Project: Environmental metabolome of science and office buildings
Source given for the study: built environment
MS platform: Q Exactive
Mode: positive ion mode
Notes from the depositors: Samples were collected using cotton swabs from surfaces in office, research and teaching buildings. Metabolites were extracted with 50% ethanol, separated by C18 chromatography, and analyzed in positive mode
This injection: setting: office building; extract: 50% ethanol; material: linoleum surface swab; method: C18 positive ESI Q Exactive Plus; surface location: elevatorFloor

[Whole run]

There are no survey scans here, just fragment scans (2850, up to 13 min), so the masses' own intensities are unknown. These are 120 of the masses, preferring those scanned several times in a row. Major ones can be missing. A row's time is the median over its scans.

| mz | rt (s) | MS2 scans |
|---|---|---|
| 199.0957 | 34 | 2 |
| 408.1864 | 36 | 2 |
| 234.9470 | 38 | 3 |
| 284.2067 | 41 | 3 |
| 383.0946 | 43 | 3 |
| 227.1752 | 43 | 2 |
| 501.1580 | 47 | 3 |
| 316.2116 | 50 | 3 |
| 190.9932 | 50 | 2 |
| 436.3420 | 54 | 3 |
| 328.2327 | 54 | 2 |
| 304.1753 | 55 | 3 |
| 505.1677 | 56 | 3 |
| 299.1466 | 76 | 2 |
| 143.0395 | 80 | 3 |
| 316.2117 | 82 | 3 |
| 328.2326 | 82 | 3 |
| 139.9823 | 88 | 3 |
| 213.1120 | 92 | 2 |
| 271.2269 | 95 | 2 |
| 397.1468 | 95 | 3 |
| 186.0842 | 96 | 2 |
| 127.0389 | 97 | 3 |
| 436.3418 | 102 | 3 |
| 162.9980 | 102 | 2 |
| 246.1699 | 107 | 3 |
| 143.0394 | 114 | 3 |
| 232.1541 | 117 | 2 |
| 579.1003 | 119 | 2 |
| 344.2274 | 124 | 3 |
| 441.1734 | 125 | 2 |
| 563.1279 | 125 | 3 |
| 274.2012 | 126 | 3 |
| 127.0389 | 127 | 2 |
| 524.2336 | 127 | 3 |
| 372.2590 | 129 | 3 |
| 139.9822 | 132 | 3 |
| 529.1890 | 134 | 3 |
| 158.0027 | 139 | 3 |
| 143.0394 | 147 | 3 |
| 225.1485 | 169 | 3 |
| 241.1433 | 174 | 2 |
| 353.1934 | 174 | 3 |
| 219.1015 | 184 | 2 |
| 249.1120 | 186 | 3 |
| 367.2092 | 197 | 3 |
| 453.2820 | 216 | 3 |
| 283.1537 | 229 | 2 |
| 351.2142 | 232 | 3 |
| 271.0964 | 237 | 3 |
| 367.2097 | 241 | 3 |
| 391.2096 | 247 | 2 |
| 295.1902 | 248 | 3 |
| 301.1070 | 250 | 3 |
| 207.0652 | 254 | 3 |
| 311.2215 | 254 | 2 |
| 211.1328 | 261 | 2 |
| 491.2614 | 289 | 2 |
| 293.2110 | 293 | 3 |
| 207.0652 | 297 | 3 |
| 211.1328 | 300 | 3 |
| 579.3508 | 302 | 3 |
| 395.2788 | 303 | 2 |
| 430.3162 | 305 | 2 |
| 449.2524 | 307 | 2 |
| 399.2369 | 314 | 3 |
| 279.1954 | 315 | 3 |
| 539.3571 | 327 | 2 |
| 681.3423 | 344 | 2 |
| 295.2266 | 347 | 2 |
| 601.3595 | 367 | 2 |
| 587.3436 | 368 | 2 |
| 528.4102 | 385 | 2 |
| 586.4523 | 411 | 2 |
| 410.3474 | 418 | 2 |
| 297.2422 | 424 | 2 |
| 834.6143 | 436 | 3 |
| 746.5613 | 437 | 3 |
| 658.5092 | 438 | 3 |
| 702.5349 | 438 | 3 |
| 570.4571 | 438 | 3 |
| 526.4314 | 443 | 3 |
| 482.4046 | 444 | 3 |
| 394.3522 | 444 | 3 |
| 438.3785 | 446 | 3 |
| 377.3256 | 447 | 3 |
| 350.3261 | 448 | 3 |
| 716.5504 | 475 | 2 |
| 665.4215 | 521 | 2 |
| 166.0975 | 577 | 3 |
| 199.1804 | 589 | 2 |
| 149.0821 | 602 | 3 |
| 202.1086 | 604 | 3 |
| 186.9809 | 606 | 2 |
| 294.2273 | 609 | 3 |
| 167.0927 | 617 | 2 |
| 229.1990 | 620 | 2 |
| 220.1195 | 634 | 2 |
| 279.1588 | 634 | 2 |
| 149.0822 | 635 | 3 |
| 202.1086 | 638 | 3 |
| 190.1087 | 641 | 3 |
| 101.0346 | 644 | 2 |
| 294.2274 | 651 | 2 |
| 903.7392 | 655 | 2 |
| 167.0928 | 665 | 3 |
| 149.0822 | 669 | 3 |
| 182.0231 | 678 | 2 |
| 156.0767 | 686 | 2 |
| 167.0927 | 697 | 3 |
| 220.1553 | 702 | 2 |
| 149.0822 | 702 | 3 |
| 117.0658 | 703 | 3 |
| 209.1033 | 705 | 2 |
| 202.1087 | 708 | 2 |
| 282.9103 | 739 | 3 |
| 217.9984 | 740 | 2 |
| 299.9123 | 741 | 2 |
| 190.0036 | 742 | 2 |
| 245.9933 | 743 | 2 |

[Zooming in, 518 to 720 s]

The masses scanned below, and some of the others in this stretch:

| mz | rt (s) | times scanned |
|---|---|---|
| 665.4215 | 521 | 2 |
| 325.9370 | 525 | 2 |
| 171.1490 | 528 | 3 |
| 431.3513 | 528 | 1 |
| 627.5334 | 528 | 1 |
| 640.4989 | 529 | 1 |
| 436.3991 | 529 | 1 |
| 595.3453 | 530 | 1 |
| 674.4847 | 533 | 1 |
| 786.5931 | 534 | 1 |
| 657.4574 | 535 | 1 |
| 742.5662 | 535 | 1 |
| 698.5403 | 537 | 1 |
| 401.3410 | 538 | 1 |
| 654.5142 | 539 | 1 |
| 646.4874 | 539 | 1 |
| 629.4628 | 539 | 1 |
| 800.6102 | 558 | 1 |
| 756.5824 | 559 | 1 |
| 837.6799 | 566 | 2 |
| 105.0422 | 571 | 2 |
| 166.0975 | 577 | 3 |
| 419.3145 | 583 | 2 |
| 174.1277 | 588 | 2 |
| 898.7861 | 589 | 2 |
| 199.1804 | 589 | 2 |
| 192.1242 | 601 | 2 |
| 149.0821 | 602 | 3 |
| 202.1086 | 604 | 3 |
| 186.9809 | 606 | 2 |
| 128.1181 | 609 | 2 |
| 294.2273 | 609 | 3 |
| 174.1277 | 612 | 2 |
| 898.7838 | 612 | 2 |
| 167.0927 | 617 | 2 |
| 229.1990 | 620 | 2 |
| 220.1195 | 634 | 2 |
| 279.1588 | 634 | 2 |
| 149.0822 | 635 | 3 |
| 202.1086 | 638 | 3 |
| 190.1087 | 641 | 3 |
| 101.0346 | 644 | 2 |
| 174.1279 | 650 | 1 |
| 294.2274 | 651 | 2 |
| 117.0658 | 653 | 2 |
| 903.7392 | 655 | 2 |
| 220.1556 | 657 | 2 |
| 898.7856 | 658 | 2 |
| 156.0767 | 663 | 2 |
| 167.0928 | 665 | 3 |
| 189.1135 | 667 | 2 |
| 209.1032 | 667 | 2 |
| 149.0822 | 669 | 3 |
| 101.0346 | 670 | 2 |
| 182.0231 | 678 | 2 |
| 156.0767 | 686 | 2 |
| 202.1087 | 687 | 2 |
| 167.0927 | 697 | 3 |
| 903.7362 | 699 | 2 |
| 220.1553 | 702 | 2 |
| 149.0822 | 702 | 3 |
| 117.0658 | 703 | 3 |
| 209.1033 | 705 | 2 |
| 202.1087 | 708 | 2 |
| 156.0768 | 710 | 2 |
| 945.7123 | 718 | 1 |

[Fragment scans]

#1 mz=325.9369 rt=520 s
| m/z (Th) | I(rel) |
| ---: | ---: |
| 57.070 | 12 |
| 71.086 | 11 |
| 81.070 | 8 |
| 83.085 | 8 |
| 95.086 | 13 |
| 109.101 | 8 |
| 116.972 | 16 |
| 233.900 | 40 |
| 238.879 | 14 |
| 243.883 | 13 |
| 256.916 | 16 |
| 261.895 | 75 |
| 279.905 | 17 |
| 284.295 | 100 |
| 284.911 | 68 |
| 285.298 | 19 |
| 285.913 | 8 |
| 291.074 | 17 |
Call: Likely inorganic or metal-containing ion. (p = 0.80)

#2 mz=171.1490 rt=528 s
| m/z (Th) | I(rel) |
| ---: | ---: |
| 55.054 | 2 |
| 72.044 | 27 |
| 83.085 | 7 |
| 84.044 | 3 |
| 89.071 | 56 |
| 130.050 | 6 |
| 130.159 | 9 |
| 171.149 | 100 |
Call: Tentatively 3-Cyclohexyl-1,1-dimethylurea, CN(C)C(=O)NC1CCCCC1 (C9H18N2O, [M+H]+). (p = 0.53).
Chance of each structure for C9H18N2O [M+H]+: 3-Cyclohexyl-1,1-dimethylurea, CN(C)C(=O)NC1CCCCC1, p=0.53; something else, p=0.47

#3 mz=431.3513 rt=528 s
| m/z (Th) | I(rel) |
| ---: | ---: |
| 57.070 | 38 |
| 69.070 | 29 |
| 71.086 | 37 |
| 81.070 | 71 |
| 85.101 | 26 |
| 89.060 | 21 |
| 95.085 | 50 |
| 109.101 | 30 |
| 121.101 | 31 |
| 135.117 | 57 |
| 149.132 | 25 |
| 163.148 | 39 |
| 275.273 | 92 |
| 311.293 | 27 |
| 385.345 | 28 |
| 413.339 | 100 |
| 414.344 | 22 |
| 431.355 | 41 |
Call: Losses from the precursor: CH2O2 to 385.345. Peaks explained: 275.273 C20H35+, 135.117 C10H15+, 81.070 C6H9+. Composition C28H47O3+; not identified further. (p = 1.00)

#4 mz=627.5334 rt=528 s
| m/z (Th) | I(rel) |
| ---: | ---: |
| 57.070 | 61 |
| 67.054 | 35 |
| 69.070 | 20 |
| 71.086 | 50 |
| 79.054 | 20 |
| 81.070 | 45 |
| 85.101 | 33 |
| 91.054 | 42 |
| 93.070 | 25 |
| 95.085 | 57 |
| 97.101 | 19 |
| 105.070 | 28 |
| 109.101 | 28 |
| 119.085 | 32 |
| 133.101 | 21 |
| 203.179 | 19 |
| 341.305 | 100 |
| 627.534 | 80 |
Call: Ion formula probably C41H71O4+. (p = 0.51)

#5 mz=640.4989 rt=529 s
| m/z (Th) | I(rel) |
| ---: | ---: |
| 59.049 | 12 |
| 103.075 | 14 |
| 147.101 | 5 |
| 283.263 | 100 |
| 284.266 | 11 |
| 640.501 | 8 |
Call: Fragment formulas: 283.263 C18H35O2+, 147.101 C7H15O3+, 103.075 C5H11O2+, 59.049 C3H7O+. [M+NH4]+ of C33H66O10; a weak lead is CCCCCCCCCCCCCCCC(=O)OCCOCCOCCOCCOCCOCCOCCOCCOC or something close to it. (p = 0.64)

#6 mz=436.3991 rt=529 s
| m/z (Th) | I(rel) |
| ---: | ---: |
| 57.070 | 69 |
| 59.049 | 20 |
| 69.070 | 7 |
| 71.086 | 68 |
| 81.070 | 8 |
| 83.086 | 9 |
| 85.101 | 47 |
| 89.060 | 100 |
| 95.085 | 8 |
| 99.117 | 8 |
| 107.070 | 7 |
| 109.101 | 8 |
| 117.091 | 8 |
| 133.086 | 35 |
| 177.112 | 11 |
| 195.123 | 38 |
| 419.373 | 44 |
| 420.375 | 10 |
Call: Losses from the precursor: NH3 to 419.373. [M+NH4]+ of C24H50O5; a weak lead is 2-[2-[2-(2-hexadecoxyethoxy)ethoxy]ethoxy]ethanol, CCCCCCCCCCCCCCCCOCCOCCOCCOCCO or something close to it. (p = 0.52). Class: Organooxygen compounds.
Chance of each structure for C24H50O5 [M+NH4]+: 2-[2-[2-(2-hexadecoxyethoxy)ethoxy]ethoxy]ethanol, CCCCCCCCCCCCCCCCOCCOCCOCCOCCO, p=0.41; something else, p=0.59

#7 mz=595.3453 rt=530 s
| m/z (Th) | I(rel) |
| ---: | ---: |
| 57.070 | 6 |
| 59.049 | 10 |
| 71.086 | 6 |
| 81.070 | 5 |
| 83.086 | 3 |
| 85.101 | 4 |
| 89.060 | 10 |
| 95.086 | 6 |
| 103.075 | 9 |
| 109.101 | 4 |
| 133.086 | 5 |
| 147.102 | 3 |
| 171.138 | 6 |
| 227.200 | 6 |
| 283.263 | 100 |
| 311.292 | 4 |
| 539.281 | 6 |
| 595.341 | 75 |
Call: Low-mass fragments fit 171.138 C10H19O2+, 103.075 C5H11O2+, 95.086 C7H11+, 89.060 C4H9O2+, 59.049 C3H7O+. Formula candidates: C30H52NaO10+ 0.32; C32H51O10+ 0.13.

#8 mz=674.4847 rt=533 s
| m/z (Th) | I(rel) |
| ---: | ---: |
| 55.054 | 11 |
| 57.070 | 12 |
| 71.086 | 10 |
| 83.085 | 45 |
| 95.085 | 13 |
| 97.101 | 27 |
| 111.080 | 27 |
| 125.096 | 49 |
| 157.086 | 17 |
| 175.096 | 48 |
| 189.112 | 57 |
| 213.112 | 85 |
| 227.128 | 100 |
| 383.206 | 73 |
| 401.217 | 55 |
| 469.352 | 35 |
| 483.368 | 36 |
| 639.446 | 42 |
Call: Losses from the precursor: H2O + NH3 to 639.446. Peaks explained: 401.217 C20H33O8+, 227.128 C12H19O4+, 213.112 C11H17O4+, 189.112 C9H17O4+, 175.096 C8H15O4+, 125.096 C8H13O+. Ion formula probably C36H68NO10+.

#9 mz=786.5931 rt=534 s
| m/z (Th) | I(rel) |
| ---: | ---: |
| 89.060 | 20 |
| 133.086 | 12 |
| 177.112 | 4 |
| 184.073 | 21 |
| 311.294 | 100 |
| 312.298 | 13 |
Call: [M+NH4]+ of C40H80O13; a weak lead is CCCCCCCCCCCCCCCCCC(=O)OCCOCCOCCOCCOCCOCCOCCOCCOCCOCCOCCO or something close to it. (p = 0.67) Class: Fatty Acyls.

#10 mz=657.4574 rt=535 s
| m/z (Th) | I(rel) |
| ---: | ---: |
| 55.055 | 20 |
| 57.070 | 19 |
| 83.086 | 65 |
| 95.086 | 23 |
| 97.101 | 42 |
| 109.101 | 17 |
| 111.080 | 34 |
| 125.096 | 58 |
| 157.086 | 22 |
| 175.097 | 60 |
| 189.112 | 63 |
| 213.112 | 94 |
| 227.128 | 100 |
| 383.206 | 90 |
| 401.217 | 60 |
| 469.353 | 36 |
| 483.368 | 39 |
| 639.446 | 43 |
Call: Losses from the precursor: H2O to 639.446. Ion formula probably C36H65O10+.

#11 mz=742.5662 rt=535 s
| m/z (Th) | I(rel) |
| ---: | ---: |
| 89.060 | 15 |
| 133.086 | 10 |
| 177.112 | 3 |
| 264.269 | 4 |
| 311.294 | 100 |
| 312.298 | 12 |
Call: Fragments: 311.294 C20H39O2+, 133.086 C6H13O3+, 89.060 C4H9O2+. [M+NH4]+ of C38H76O12; a weak lead is CCCCCCCCCCCCCCCCCC(=O)OCCOCCOCCOCCOCCOCCOCCOCCOCCOCCO or something close to it. (p = 0.68) Class: Fatty Acyls.

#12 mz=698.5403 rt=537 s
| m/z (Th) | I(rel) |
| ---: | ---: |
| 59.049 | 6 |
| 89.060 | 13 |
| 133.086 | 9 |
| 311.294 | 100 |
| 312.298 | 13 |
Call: Peaks explained: 311.294 C20H39O2+, 89.060 C4H9O2+. Likely CCCCCCCCCCCCCCCCCC(=O)OCCOCCOCCOCCOCCOCCOCCOCCOCCO or a close isomer (C36H72O11, [M+NH4]+). (p = 0.74) Class: Fatty Acyls.

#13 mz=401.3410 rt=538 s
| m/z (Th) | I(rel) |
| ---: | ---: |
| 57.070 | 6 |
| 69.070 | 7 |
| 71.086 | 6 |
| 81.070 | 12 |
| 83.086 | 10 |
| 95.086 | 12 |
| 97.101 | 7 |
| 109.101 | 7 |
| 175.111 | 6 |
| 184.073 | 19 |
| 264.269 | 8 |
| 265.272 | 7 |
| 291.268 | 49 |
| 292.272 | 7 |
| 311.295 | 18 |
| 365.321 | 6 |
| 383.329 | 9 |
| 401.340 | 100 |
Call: Low-mass fragments fit 109.101 C8H13+, 97.101 C7H13+, 95.086 C7H11+, 83.086 C6H11+, 81.070 C6H9+.

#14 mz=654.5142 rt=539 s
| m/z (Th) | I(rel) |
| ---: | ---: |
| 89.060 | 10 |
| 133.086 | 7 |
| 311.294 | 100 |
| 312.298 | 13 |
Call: Likely CCCCCCCCCCCCCCCCCC(=O)OCCOCCOCCOCCOCCOCCOCCOCCO or a close isomer (C34H68O10, [M+NH4]+). (p = 0.74) Class: Fatty Acyls.

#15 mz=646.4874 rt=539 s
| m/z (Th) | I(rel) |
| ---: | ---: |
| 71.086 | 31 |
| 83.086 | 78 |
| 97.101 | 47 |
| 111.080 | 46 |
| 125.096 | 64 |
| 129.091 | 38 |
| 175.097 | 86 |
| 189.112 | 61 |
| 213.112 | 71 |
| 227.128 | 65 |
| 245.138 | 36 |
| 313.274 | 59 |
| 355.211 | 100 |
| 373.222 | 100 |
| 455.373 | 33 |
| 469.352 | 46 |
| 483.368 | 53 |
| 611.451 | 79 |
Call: Losses from the precursor: H2O + NH3 to 611.451. Ion formula probably C35H68NO9+.

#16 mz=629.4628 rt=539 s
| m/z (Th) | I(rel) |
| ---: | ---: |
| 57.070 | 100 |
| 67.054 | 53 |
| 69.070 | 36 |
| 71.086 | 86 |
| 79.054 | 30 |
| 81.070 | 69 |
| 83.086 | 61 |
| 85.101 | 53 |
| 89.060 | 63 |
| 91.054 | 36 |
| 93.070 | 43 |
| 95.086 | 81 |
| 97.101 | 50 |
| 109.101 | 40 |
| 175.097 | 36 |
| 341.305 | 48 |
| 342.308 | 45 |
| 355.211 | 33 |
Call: Ion formula probably C35H65O9+.

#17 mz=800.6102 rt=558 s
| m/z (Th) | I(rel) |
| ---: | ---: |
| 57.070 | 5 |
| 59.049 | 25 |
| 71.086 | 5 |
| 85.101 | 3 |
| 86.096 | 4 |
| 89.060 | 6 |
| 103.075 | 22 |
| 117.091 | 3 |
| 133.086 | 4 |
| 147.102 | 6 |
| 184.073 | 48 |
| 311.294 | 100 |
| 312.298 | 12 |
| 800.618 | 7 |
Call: Low-mass fragments fit 147.102 C7H15O3+, 103.075 C5H11O2+, 89.060 C4H9O2+, 59.049 C3H7O+, 57.070 C4H9+.

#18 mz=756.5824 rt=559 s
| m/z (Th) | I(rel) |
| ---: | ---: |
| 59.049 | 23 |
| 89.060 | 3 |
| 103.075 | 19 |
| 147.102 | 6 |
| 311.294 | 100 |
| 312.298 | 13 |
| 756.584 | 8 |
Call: Likely formula C39H78O12 ([M+NH4]+, ion C39H82NO12+). (p = 0.93).
Chance of each structure for C39H78O12 [M+NH4]+: CCCCCCCCCCCCCCCCCC(=O)OCCOCCOCCOCCOCCOCCOCCOCCOCCOCCOC, p=0.48; something else, p=0.52

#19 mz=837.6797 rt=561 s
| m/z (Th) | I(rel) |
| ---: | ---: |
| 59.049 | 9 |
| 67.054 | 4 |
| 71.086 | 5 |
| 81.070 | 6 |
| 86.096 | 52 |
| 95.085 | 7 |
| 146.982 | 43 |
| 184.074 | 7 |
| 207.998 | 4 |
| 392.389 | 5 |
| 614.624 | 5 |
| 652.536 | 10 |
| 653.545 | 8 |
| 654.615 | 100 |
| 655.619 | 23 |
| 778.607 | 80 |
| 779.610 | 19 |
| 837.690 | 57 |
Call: Fragment formulas: 778.607 C44H86NNaO6P+, 654.615 C42H81NNaO2+, 146.982 C2H5NaO4P+, 95.085 C7H11+, 86.096 C5H12N+, 59.049 C3H7O+. Likely formula C47H95N2O6P ([M+Na]+, ion C47H95N2NaO6P+). (p = 0.93) Class: Sphingolipids.

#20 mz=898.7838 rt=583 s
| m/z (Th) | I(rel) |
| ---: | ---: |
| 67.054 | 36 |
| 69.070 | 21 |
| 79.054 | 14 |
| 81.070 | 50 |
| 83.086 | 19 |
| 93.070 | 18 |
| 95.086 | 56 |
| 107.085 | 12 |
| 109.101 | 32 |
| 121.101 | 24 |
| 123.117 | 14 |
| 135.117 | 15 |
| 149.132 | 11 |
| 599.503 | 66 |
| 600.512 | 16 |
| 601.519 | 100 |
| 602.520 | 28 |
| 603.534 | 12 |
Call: Fragments: 601.519 C39H69O4+, 599.503 C39H67O4+, 95.086 C7H11+, 81.070 C6H9+. triacylglycerol; TG 54:5; C57H100O6; [M+NH4]+.

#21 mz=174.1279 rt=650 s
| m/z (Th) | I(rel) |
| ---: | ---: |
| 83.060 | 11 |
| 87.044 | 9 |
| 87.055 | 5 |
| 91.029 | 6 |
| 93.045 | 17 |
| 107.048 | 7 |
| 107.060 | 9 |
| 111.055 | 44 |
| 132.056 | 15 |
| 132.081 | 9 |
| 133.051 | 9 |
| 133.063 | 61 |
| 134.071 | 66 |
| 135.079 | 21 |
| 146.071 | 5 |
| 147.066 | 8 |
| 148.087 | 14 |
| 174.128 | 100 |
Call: Losses from the precursor: C3H6 to 132.081. Ion formula probably C12H16N+. The call may need more than this one scan. Much of the strong signal is not assigned to this ion.

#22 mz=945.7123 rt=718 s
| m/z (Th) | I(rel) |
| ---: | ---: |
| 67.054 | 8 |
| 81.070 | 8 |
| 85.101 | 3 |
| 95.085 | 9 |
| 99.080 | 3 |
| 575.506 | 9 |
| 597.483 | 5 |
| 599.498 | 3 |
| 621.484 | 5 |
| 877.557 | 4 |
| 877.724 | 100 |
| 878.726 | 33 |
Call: Low-mass fragments fit 95.085 C7H11+, 81.070 C6H9+, 67.054 C5H7+.

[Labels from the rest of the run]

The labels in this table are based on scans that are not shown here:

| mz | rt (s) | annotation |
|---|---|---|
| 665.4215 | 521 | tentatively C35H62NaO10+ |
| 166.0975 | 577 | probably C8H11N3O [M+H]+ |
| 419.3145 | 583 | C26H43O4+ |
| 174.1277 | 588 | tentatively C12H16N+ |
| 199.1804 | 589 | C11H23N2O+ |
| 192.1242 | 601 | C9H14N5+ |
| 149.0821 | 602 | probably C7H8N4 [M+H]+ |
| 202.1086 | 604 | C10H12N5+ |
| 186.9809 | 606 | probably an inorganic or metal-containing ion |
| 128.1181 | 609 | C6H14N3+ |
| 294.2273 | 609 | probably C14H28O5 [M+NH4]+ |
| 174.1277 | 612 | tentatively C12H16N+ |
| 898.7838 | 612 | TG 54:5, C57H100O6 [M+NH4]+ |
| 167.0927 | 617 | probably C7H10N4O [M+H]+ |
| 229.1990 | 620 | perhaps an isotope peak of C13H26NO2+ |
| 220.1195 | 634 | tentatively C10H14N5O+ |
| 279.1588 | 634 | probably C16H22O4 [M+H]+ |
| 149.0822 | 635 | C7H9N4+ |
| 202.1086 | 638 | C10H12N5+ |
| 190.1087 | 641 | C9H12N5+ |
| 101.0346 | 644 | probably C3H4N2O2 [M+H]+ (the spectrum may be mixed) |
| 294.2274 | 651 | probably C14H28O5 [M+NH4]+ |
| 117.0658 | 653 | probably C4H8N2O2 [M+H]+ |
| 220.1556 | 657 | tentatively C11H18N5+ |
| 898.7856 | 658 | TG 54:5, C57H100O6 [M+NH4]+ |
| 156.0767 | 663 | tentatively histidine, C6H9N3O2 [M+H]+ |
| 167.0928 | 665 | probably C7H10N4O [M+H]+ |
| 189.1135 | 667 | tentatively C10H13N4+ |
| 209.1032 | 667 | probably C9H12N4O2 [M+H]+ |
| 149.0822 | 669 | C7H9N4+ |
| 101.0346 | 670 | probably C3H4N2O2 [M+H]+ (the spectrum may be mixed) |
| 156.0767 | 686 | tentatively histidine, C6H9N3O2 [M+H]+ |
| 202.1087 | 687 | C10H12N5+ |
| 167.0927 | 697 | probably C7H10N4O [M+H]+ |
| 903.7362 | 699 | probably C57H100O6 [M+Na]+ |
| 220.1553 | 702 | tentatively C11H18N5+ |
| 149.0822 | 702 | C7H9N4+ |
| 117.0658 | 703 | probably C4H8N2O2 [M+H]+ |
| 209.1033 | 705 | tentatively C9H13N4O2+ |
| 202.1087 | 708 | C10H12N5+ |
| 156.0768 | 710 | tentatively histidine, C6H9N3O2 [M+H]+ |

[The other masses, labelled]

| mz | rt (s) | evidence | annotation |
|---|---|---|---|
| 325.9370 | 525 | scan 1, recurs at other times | probably an inorganic or metal-containing ion (perhaps background, or a peak's tail) |
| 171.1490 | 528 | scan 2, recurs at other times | tentatively 3-Cyclohexyl-1,1-dimethylurea, C9H18N2O [M+H]+ (perhaps background, or a peak's tail) |
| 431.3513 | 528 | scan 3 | C28H47O3+ |
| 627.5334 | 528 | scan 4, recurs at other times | tentatively C41H71O4+ (perhaps background, or a peak's tail) |
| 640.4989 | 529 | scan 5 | tentatively CCCCCCCCCCCCCCCC(=O)OCCOCCOCCOCCOCCOCCOCCOCCOC or an isomer, C33H66O10 [M+NH4]+, usually a lab contaminant |
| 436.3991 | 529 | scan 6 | tentatively 2-[2-[2-(2-hexadecoxyethoxy)ethoxy]ethoxy]ethanol or an isomer, C24H50O5 [M+NH4]+, usually a lab contaminant |
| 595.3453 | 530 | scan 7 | unknown |
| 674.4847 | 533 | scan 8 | tentatively C36H68NO10+ |
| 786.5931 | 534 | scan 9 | tentatively CCCCCCCCCCCCCCCCCC(=O)OCCOCCOCCOCCOCCOCCOCCOCCOCCOCCOCCO or an isomer, C40H80O13 [M+NH4]+, usually a lab contaminant |
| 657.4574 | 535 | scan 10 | tentatively C36H65O10+ |
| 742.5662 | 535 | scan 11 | tentatively CCCCCCCCCCCCCCCCCC(=O)OCCOCCOCCOCCOCCOCCOCCOCCOCCOCCO or an isomer, C38H76O12 [M+NH4]+, usually a lab contaminant |
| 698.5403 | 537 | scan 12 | likely CCCCCCCCCCCCCCCCCC(=O)OCCOCCOCCOCCOCCOCCOCCOCCOCCO or an isomer, C36H72O11 [M+NH4]+, usually a lab contaminant |
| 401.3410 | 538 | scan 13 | unknown |
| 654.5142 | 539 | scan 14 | likely CCCCCCCCCCCCCCCCCC(=O)OCCOCCOCCOCCOCCOCCOCCOCCO or an isomer, C34H68O10 [M+NH4]+, usually a lab contaminant |
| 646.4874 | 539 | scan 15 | tentatively C35H68NO9+ |
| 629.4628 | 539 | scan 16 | tentatively C35H65O9+ |
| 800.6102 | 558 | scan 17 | unknown |
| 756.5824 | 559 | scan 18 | probably C39H78O12 [M+NH4]+ |
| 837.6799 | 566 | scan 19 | probably C47H95N2O6P [M+Na]+ |
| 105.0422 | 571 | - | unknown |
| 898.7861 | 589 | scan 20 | TG 54:5, C57H100O6 [M+NH4]+ |
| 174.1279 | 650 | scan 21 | tentatively C12H16N+ (the spectrum may be mixed) |
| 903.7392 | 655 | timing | probably [M+Na]+ of the molecule that gives 898.7856 (TG 54:5) |
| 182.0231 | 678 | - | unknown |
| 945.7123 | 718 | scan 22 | unknown |

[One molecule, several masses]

- At 658 s, 2 masses probably come from one molecule, TG 54:5 (C57H100O6): 898.7856 [M+NH4]+ and 903.7392 [M+Na]+.